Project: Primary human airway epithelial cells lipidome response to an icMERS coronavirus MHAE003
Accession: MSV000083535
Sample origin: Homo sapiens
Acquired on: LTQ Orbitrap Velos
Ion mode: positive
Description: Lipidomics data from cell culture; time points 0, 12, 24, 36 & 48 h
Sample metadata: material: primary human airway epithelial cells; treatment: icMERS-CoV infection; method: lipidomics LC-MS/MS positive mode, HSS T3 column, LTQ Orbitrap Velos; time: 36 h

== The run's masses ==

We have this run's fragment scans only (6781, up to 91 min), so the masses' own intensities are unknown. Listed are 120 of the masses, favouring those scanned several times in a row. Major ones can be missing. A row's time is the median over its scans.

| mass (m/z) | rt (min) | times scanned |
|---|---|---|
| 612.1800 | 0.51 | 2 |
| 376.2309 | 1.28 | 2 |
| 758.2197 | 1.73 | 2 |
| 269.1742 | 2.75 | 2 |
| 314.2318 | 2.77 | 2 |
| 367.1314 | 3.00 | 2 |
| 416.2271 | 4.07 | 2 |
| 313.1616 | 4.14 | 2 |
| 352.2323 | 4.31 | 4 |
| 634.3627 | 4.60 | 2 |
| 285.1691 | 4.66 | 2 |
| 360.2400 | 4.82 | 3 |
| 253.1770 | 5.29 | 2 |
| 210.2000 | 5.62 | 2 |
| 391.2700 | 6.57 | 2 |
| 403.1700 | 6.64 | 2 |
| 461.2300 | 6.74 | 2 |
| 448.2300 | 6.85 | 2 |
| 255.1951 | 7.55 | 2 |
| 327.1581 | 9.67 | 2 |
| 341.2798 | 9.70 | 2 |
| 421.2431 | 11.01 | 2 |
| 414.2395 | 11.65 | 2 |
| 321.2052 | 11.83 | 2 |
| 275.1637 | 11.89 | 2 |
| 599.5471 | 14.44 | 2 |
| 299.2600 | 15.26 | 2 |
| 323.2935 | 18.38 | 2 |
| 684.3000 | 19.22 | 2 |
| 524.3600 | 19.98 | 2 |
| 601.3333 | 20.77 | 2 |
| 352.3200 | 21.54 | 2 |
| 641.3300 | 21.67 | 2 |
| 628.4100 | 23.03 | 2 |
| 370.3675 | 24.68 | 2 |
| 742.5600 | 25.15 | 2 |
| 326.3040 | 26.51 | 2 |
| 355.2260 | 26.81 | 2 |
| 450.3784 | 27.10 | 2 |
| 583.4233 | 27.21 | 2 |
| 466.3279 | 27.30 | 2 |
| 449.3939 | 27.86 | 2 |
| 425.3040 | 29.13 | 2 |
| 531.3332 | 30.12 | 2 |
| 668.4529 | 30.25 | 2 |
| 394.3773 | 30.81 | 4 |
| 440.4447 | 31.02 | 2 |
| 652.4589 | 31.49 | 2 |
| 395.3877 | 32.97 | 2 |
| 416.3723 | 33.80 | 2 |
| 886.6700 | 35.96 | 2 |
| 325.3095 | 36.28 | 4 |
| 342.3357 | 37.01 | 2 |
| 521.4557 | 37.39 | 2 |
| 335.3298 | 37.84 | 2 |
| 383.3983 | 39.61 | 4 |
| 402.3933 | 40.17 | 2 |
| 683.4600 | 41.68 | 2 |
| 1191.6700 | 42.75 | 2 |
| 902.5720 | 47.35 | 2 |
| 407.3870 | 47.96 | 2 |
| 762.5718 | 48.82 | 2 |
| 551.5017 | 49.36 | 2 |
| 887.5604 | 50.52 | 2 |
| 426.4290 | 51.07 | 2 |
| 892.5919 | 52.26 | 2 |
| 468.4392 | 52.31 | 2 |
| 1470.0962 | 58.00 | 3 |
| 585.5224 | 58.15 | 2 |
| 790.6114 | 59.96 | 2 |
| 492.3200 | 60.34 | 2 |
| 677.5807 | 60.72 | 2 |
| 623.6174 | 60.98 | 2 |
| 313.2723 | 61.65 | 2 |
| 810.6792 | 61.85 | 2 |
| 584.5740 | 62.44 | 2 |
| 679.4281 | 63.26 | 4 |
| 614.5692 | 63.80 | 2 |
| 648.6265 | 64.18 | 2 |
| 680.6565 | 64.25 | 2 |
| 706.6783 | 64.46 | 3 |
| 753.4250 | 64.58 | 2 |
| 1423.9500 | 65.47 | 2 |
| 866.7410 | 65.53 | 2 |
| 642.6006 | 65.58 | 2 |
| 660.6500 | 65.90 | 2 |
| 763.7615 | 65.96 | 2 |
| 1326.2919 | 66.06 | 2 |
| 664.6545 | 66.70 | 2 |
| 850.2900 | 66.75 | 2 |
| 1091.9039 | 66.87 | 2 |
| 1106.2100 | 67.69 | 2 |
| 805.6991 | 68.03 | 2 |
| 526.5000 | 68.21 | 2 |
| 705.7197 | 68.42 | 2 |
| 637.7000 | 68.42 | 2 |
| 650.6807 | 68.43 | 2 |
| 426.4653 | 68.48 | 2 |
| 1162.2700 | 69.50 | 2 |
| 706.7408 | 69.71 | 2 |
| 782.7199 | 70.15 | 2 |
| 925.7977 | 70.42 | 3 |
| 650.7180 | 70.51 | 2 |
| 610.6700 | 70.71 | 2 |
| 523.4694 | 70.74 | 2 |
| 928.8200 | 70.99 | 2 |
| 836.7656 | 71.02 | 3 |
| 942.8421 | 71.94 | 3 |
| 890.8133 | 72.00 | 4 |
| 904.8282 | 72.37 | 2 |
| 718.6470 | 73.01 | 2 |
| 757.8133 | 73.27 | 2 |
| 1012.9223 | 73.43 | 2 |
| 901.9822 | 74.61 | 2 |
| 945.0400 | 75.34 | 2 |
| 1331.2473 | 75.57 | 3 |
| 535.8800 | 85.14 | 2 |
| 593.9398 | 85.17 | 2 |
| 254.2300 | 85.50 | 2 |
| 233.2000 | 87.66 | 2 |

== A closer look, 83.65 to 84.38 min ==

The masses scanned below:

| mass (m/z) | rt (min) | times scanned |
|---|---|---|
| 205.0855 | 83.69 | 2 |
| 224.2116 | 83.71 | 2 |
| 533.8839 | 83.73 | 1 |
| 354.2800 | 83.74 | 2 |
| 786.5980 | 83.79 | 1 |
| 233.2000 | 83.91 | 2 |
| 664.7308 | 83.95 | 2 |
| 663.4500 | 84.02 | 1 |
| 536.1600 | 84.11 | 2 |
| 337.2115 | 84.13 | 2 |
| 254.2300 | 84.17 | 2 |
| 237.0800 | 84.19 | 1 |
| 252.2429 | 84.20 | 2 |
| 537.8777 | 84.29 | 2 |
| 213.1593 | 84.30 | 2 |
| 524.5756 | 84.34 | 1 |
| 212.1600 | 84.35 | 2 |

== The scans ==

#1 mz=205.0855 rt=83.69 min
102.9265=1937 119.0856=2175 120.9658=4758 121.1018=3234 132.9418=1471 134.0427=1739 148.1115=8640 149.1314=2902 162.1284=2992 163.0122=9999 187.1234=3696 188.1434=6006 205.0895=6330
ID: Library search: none. Formula: undetermined. Precursor loses C3H2O3 to 119.0856. Small ions: 121.1018 C9H13+, 119.0856 C9H11+.

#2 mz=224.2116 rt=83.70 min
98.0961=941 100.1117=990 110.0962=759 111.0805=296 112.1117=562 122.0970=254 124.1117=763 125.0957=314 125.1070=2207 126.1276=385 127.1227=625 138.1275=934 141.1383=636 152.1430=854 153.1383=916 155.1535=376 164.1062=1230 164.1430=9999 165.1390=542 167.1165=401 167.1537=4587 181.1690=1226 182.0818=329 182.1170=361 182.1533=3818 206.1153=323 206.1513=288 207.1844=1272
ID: Ion C13H26N3+, likely [M+H]+ of C13H25N3; structure open.
Candidates for C13H25N3 [M+H]+, with the chance of each: CC(C)C1N2CC3(C)CN1CC(C)(C2)C3N 0.11; other 0.89
Assigned peaks: 98.0961 C6H12N+; 100.1117 C6H14N+; 110.0962 C7H12N+; 112.1117 C7H14N+; 124.1117 C8H14N+; 125.1070 C7H13N2+; 127.1227 C7H15N2+; 138.1275 C9H16N+; 141.1383 C8H17N2+; 152.1430 C10H18N+; 153.1383 C9H17N2+; 164.1430 C11H18N+; 165.1390 C10H17N2+; 167.1537 C10H19N2+; 181.1690 C11H21N2+; 207.1844 C13H23N2+

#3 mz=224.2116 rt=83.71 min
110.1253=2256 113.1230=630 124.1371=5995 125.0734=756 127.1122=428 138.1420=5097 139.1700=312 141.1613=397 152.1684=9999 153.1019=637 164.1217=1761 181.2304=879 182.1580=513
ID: Composition C13H26N3+; not identified further. A better scan would help confirm this. Much of the strong signal is not assigned to this ion.

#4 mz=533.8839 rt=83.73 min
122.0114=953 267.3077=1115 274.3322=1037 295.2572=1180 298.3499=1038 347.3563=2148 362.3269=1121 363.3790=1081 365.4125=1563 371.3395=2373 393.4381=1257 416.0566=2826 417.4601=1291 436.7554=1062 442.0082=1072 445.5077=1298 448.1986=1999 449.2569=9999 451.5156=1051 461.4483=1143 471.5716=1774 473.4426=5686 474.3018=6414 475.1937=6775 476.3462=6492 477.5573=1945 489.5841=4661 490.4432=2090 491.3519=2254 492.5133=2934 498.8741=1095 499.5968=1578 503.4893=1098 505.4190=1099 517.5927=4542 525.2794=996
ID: Likely inorganic or metal-containing ion. A better scan would help confirm this.

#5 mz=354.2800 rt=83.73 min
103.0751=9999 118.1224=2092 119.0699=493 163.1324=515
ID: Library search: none. Formula: undetermined. Small ions: 163.1324 C8H19O3+, 118.1224 C6H16NO+.

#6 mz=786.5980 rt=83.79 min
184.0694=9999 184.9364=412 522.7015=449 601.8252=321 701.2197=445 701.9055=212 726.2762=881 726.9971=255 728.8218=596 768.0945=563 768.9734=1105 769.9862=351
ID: Ion formula probably C44H85NO8P+.

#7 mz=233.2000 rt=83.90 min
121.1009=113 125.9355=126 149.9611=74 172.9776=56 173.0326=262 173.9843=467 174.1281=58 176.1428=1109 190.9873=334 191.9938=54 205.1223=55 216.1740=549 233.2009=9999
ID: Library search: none. Formula: undetermined. Precursor loses NH3 to 216.1740. Small ions: 174.1281 C12H16N+, 121.1009 C9H13+.

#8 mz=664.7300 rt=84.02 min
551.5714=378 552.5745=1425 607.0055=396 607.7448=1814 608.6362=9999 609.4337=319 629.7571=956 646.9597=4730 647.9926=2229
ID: Likely inorganic or metal-containing ion. A better scan would help confirm this.

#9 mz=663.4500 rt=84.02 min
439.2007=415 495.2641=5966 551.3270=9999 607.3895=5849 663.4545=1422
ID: Likely Tris(2,4-di-tert-butylphenyl)phosphate, CC(C)(C)c1ccc(OP(=O)(Oc2ccc(C(C)(C)C)cc2C(C)(C)C)Oc2ccc(C(C)(C)C)cc2C(C)(C)C)c(C(C)(C)C)c1 (C42H63O4P, [M+H]+). Class: Organic phosphoric acids and derivatives.
Candidates for C42H63O4P [M+H]+, with the chance of each: Tris(2,4-di-tert-butylphenyl)phosphate, CC(C)(C)c1ccc(OP(=O)(Oc2ccc(C(C)(C)C)cc2C(C)(C)C)Oc2ccc(C(C)(C)C)cc2C(C)(C)C)c(C(C)(C)C)c1 0.80; tris(3,5-ditert-butylphenyl) phosphate, CC(C)(C)c1cc(OP(=O)(Oc2cc(C(C)(C)C)cc(C(C)(C)C)c2)Oc2cc(C(C)(C)C)cc(C(C)(C)C)c2)cc(C(C)(C)C)c1 0.04; other 0.16
Assigned peaks: 439.2007 C26H32O4P+; 495.2641 C30H40O4P+; 551.3270 C34H48O4P+; 607.3895 C38H56O4P+; 663.4545 C42H64O4P+ precursor

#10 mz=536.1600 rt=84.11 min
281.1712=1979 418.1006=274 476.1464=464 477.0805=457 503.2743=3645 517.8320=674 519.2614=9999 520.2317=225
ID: Likely siloxane background ion. A better scan would help confirm this.

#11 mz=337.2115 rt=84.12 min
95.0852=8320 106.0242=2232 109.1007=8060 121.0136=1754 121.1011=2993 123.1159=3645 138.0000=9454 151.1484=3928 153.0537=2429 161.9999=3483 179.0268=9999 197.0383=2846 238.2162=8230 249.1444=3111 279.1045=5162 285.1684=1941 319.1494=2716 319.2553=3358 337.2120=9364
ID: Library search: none. Formula: undetermined. Small ions: 151.1484 C11H19+, 123.1159 C9H15+, 121.1011 C9H13+, 109.1007 C8H13+, 95.0852 C7H11+.

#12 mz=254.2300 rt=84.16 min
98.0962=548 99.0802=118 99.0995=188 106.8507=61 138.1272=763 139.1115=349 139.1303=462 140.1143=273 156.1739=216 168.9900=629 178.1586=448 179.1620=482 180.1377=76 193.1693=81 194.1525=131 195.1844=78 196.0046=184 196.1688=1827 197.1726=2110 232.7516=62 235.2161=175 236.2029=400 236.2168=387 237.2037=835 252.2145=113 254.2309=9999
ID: Ion formula probably C15H29N2O+. The selected precursor is its M+1 isotope peak.

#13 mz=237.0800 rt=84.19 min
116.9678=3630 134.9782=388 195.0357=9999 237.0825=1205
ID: Likely inorganic or metal-containing ion.

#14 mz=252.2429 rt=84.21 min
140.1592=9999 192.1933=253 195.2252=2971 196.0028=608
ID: Composition C15H30N3+; not identified further. A better scan would help confirm this. Much of the strong signal is not assigned to this ion.

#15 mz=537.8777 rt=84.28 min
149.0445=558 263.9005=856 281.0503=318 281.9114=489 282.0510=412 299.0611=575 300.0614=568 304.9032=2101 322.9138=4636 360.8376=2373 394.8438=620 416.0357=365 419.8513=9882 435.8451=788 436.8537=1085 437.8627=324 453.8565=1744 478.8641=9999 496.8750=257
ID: Likely inorganic or metal-containing ion.

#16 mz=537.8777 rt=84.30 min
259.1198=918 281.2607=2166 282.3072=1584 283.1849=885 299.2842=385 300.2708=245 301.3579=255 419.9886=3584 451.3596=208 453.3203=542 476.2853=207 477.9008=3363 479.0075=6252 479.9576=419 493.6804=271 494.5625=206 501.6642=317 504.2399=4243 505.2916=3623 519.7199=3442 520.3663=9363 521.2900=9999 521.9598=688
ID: Likely inorganic or metal-containing ion. A better scan would help confirm this.

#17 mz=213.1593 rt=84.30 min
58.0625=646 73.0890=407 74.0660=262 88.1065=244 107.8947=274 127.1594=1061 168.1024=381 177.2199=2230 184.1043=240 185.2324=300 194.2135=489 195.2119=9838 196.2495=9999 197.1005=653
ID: Composition C11H21N2O2+; not identified further. A better scan would help confirm this. Much of the strong signal is not assigned to this ion.

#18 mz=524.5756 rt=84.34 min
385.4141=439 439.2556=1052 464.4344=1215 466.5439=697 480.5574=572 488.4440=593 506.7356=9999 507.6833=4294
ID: Ion formula probably C35H74NO+.

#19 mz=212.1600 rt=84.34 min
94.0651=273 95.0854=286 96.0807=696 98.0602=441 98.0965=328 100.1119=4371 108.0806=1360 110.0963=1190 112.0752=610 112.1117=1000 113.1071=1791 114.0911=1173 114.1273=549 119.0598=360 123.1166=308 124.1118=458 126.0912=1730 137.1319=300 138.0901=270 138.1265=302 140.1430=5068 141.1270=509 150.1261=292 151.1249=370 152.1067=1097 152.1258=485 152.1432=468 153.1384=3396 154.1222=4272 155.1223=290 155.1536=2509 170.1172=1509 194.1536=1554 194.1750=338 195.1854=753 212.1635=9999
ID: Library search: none. Formula: undetermined. Small ions: 137.1319 C10H17+, 114.1273 C7H16N+, 100.1119 C6H14N+.

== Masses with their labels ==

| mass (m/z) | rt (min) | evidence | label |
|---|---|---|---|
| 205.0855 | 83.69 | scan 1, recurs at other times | no label (perhaps background, or a peak's tail) |
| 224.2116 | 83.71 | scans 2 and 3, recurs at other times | probably C13H25N3 [M+H]+ (perhaps background, or a peak's tail) |
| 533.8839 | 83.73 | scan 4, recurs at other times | probably an inorganic or metal-containing ion (perhaps background, or a peak's tail) |
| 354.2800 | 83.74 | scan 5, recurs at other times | no label (perhaps background, or a peak's tail) |
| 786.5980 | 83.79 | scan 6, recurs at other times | tentatively C44H85NO8P+ (perhaps background, or a peak's tail) |
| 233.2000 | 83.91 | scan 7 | no label |
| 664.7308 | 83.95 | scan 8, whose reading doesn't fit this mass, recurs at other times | no label (perhaps background, or a peak's tail) |
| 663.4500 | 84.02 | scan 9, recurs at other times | likely Tris(2,4-di-tert-butylphenyl)phosphate, C42H63O4P [M+H]+, usually a lab contaminant (perhaps background, or a peak's tail) |
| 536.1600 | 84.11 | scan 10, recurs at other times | probably a siloxane background ion (perhaps background, or a peak's tail) |
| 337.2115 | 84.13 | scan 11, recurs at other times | no label (perhaps background, or a peak's tail) |
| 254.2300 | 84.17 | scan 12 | perhaps an isotope peak of C15H29N2O+ |
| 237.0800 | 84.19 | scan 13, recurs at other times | probably an inorganic or metal-containing ion (perhaps background, or a peak's tail) |
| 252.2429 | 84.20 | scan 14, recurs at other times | probably C15H30N3+ (the spectrum may be mixed) (perhaps background, or a peak's tail) |
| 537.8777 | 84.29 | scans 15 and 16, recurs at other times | probably an inorganic or metal-containing ion (perhaps background, or a peak's tail) |
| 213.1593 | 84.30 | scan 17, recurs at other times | probably C11H21N2O2+ (the spectrum may be mixed) (perhaps background, or a peak's tail) |
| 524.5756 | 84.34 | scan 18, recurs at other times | tentatively C35H74NO+ (perhaps background, or a peak's tail) |
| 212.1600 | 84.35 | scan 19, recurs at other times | no label (perhaps background, or a peak's tail) |